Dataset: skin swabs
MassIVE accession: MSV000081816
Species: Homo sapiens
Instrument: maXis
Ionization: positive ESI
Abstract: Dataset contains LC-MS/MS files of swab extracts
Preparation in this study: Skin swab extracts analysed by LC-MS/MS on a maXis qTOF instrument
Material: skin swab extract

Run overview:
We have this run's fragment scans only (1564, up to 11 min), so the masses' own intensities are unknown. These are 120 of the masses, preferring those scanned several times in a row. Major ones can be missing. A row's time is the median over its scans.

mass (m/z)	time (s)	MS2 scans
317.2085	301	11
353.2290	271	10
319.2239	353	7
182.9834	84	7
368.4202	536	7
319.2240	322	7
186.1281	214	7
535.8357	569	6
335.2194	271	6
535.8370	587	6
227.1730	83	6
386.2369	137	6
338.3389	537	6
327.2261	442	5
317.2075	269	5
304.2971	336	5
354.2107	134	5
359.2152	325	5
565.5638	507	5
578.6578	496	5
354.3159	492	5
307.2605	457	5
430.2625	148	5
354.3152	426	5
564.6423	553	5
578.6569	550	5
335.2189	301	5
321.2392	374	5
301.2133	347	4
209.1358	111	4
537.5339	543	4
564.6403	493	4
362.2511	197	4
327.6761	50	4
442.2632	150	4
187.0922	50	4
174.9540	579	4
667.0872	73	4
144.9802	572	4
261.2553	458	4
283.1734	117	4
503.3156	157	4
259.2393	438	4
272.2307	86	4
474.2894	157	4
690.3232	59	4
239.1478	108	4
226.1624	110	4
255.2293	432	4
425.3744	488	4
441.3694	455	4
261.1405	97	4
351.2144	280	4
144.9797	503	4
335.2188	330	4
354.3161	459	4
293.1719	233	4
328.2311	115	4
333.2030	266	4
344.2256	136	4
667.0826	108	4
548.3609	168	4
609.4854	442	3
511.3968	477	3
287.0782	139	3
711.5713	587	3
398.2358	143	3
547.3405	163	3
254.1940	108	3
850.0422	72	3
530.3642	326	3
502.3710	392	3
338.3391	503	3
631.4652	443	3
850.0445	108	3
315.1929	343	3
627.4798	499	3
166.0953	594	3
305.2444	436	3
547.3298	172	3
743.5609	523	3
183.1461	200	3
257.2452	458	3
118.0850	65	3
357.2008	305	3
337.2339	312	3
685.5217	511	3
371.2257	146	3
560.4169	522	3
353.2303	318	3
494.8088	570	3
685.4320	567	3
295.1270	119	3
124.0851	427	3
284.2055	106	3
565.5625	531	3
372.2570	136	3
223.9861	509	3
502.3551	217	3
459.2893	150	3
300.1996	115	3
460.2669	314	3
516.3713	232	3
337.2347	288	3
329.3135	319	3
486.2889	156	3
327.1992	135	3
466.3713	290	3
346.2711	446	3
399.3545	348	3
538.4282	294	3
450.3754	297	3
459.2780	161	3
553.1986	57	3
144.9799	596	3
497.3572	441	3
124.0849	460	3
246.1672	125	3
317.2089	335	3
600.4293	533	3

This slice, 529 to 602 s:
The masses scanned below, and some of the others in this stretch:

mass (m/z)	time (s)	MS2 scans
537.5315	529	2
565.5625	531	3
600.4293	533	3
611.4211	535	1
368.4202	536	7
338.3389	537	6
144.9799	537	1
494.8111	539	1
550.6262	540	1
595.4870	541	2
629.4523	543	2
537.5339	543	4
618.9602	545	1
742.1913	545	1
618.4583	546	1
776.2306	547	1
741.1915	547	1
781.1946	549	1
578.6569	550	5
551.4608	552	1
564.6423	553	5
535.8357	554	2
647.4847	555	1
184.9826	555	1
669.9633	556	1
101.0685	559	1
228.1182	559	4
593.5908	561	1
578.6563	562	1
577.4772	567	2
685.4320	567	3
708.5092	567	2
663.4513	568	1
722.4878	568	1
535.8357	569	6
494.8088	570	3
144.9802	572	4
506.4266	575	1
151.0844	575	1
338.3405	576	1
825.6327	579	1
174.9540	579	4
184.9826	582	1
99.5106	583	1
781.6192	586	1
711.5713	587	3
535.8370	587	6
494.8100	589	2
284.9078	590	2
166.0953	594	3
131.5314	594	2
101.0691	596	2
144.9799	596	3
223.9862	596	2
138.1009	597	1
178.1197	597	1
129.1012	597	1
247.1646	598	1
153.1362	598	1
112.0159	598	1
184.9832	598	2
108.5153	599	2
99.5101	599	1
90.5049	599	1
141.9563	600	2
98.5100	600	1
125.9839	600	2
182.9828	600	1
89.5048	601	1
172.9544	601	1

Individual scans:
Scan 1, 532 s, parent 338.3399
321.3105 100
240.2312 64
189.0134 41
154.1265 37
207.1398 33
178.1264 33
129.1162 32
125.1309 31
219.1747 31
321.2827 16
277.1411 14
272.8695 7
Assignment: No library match. No confident formula. Losses from the precursor: NH3 to 321.3105. By mass alone: 125.1309 C9H17+.

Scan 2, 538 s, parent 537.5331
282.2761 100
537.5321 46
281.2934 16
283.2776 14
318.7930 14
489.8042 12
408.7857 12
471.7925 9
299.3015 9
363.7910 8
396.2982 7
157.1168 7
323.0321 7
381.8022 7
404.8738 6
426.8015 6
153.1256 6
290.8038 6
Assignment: Best ion formula, uncertain: C34H69N2O2+. A better scan would help confirm this. Confidence 0.69.
Ranked candidates for C34H68N2O2 [M+H]+:
- N-[2-(hexadecanoylamino)ethyl]hexadecanamide, CCCCCCCCCCCCCCCC(=O)NCCNC(=O)CCCCCCCCCCCCCCC (0.24)
- something else (0.76)
Assigned peaks:
- 537.5321 = precursor
- 282.2761 = C18H36NO+
- 281.2934 = C18H37N2+
- 153.1256 = C10H17O+

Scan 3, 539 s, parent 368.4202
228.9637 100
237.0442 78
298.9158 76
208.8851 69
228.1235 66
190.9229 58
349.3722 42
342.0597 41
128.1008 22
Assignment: Best ion formula, uncertain: C25H54N+. A better scan would help confirm this.

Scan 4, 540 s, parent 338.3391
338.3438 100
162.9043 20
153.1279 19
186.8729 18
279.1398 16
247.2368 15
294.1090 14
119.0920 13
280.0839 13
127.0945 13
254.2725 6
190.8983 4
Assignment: Best ion formula, uncertain: C22H44NO+. A better scan would help confirm this.

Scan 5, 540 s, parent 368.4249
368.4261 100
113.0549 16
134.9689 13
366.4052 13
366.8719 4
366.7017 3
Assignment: Best ion formula, uncertain: C25H54N+.

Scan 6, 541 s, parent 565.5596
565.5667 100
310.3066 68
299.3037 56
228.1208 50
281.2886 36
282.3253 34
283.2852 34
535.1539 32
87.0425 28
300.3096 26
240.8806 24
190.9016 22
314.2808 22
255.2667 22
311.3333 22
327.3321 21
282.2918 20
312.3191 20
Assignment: The ion at 283.2852 would be the monomer if this is a proton-bound dimer. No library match. No confident formula. By mass alone: 87.0425 C4H7O2+.

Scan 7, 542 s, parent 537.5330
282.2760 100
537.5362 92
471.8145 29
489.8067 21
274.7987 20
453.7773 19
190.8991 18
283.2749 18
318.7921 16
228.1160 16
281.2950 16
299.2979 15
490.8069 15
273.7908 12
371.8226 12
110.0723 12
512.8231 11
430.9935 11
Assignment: Best ion formula, uncertain: C34H69N2O2+. A better scan would help confirm this.

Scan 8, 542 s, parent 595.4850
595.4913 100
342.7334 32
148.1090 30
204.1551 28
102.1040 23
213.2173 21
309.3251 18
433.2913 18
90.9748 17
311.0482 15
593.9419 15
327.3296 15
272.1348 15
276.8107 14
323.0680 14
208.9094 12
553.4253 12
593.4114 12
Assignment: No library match. No confident formula. By mass alone: 102.1040 C4H12N3+.

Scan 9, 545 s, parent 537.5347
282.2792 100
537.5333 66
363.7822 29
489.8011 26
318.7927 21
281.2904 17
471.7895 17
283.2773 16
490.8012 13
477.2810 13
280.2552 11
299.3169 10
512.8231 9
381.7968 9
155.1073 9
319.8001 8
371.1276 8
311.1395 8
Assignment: Best ion formula, uncertain: C34H69N2O2+. A better scan would help confirm this.

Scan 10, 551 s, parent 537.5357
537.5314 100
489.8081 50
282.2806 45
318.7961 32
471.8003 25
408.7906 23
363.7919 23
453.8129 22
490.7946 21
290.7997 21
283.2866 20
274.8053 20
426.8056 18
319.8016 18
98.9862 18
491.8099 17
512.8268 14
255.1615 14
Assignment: Best ion formula, uncertain: C34H69N2O2+. A better scan would help confirm this. Some main peaks are unassigned, so the spectrum may be mixed.

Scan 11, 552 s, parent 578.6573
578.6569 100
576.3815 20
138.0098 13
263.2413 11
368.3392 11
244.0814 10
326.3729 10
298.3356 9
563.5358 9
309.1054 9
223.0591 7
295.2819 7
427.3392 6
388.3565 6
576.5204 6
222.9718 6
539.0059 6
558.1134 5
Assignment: Best ion formula, uncertain: C40H84N+. A better scan would help confirm this.

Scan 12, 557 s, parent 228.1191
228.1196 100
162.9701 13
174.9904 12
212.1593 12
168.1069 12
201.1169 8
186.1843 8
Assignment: The ion is C9H19NNaO4+. This ion alone may not settle the call.

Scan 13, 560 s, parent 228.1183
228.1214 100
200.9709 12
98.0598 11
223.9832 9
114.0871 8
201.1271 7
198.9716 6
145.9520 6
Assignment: Best ion formula, uncertain: C9H19NNaO4+. This ion alone may not settle the call.

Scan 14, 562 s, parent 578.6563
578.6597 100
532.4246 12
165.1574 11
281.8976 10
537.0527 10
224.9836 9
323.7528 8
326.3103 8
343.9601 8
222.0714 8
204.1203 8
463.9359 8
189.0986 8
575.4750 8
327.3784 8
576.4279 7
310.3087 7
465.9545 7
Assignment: Best ion formula, uncertain: C40H84N+. A better scan would help confirm this.

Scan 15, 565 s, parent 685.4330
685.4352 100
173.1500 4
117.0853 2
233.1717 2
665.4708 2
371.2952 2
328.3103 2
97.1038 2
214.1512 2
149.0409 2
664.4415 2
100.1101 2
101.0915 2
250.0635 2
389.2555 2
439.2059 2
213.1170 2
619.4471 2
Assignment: The ion is C42H63NaO4P+. This ion alone may not settle the call.

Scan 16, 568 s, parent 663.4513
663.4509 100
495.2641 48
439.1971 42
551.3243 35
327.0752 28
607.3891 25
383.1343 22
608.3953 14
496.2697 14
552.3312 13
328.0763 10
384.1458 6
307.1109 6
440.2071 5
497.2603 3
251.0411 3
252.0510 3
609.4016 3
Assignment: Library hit: Tris(2,4-di-tert-butylphenyl)phosphate; C42H63O4P; [M+H]+; CC(C)(C)c1ccc(OP(=O)(Oc2ccc(C(C)(C)C)cc2C(C)(C)C)Oc2ccc(C(C)(C)C)cc2C(C)(C)C)c(C(C)(C)C)c1. Belongs to Organic phosphoric acids and derivatives.
Assigned peaks:
- 663.4509 = precursor
- 607.3891 = C38H56O4P+ (loss of C4H8)
- 551.3243 = C34H48O4P+
- 495.2641 = C30H40O4P+
- 327.0752 = C18H16O4P+

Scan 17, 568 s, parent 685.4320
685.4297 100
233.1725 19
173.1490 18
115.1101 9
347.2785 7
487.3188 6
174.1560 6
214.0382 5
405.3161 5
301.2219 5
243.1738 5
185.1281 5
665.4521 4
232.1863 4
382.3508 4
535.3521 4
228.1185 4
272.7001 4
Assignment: Comes out with scan 16, and together they fit one molecule, C42H63O4P, as [M+H]+ there and [M+Na]+ here. That would make the ion C42H63NaO4P+.

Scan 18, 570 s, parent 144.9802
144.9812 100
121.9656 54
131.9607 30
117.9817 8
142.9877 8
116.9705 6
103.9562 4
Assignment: Reads as iron adduct ion (FeC3H7NO2+). A better scan would help confirm this. Confidence 0.92.

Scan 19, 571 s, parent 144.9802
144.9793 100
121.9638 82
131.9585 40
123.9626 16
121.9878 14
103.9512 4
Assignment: Reads as iron adduct ion (FeC3H7NO2+). A better scan would help confirm this. Confidence 0.91.

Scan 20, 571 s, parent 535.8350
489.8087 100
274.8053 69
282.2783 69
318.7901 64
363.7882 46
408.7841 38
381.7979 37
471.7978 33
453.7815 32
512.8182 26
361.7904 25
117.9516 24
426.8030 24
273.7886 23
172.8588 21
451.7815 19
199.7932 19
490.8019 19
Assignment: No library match. No confident formula.

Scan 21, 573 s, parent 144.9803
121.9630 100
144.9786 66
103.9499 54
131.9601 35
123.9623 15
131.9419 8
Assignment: Reads as inorganic or metal-containing ion. Confidence 0.80.

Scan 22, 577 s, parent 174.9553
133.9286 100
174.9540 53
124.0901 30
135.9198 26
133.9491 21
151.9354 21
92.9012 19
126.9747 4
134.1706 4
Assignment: Reads as inorganic or metal-containing ion. Confidence 0.80.

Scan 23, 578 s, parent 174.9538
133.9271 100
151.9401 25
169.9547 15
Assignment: Reads as inorganic or metal-containing ion. Confidence 0.80.

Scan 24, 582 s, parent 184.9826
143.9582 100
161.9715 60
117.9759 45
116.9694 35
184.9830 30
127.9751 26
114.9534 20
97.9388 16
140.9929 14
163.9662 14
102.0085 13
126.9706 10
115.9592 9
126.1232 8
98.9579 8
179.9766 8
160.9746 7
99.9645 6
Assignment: Reads as inorganic or metal-containing ion. Confidence 0.80.

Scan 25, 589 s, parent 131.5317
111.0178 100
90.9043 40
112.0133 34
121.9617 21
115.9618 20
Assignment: Reads as inorganic or metal-containing ion. A better scan would help confirm this. Confidence 0.75.

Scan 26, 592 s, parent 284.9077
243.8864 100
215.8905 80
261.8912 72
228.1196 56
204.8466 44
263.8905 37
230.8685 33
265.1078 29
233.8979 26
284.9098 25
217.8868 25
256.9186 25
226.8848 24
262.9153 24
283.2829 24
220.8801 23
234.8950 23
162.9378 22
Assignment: Reads as inorganic or metal-containing ion. A better scan would help confirm this. Confidence 0.57.

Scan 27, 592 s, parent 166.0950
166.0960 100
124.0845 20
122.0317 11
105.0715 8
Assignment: Best ion formula, uncertain: C6H13N3NaO+. Confidence 0.51.
Assigned peaks:
- 166.0960 = precursor
- 124.0845 = C4H11N3Na+ (loss of C2H2O)
- 122.0317 = C3H5N3NaO+ (loss of C3H8)

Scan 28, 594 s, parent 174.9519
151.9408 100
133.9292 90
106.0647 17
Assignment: Reads as inorganic or metal-containing ion. A better scan would help confirm this. Confidence 0.77.

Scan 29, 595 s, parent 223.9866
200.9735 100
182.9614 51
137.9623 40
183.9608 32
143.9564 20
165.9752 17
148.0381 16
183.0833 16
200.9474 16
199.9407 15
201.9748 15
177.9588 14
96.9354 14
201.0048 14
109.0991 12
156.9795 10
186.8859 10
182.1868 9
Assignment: Reads as inorganic or metal-containing ion. A better scan would help confirm this. Confidence 0.74.

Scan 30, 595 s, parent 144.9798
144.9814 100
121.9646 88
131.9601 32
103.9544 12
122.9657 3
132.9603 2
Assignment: Reads as inorganic or metal-containing ion. Confidence 0.80.

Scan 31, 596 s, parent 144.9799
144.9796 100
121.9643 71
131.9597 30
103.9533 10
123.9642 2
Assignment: Reads as inorganic or metal-containing ion. Confidence 0.80.

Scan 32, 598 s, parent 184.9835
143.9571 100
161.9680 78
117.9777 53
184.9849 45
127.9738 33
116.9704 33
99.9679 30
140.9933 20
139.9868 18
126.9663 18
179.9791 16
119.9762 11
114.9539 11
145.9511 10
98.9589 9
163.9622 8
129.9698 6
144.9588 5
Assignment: Reads as inorganic or metal-containing ion. Confidence 0.80.

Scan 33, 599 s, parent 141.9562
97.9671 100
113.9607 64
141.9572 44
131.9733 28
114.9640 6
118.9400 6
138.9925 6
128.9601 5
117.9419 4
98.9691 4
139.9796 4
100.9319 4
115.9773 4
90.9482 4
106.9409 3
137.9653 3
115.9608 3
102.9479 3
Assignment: Reads as inorganic or metal-containing ion. Confidence 0.80.

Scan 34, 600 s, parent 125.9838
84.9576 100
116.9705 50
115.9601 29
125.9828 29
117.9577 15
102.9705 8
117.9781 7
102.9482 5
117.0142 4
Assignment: Reads as inorganic or metal-containing ion. Confidence 0.80.

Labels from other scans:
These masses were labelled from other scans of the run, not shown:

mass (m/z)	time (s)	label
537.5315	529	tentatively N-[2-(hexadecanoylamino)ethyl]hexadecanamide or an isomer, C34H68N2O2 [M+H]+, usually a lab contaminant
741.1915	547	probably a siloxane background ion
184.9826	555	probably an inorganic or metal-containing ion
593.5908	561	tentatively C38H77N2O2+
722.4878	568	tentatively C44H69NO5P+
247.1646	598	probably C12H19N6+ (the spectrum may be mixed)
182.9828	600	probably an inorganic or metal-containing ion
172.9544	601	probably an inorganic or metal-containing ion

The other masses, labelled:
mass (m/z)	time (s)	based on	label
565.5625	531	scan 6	unknown
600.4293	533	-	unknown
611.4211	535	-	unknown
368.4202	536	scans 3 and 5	tentatively C25H54N+
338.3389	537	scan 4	tentatively C22H44NO+
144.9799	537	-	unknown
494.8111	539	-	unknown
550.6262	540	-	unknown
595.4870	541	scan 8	unknown
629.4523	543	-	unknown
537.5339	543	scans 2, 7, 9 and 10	tentatively C34H69N2O2+
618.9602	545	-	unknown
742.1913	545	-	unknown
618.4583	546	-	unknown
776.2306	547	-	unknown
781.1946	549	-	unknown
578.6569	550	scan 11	tentatively C40H84N+
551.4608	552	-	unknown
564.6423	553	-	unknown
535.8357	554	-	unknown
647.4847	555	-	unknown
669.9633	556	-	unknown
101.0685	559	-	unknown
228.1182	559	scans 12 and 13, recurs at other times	probably C9H19NNaO4+ (perhaps background, or a peak's tail)
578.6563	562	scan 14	tentatively C40H84N+
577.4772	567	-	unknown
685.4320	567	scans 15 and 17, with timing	probably [M+Na]+ of the molecule that gives 663.4513 (putatively Tris(2,4-di-tert-butylphenyl)phosphate), usually a lab contaminant
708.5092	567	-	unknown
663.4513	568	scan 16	putatively Tris(2,4-di-tert-butylphenyl)phosphate, C42H63O4P [M+H]+, usually a lab contaminant
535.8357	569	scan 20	unknown
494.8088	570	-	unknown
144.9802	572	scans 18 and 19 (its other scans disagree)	probably an iron adduct ion
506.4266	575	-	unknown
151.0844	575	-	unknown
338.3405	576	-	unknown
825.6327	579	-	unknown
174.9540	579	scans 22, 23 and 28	probably an inorganic or metal-containing ion
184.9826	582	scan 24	probably an inorganic or metal-containing ion
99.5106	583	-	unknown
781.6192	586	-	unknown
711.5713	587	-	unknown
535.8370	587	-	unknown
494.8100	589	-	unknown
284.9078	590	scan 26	probably an inorganic or metal-containing ion
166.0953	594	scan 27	tentatively C6H13N3NaO+
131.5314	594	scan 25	probably an inorganic or metal-containing ion
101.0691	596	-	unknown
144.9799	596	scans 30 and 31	probably an inorganic or metal-containing ion
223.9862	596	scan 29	probably an inorganic or metal-containing ion
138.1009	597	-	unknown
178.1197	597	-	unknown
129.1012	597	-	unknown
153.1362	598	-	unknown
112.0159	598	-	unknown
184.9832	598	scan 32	probably an inorganic or metal-containing ion
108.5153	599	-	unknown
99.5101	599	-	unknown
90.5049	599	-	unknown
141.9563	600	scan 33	probably an inorganic or metal-containing ion
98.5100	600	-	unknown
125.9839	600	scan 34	probably an inorganic or metal-containing ion
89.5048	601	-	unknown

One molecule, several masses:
- At 568 s, 2 masses probably come from one molecule, putatively Tris(2,4-di-tert-butylphenyl)phosphate (C42H63O4P), usually a lab contaminant: 663.4513 [M+H]+ and 685.4320 [M+Na]+.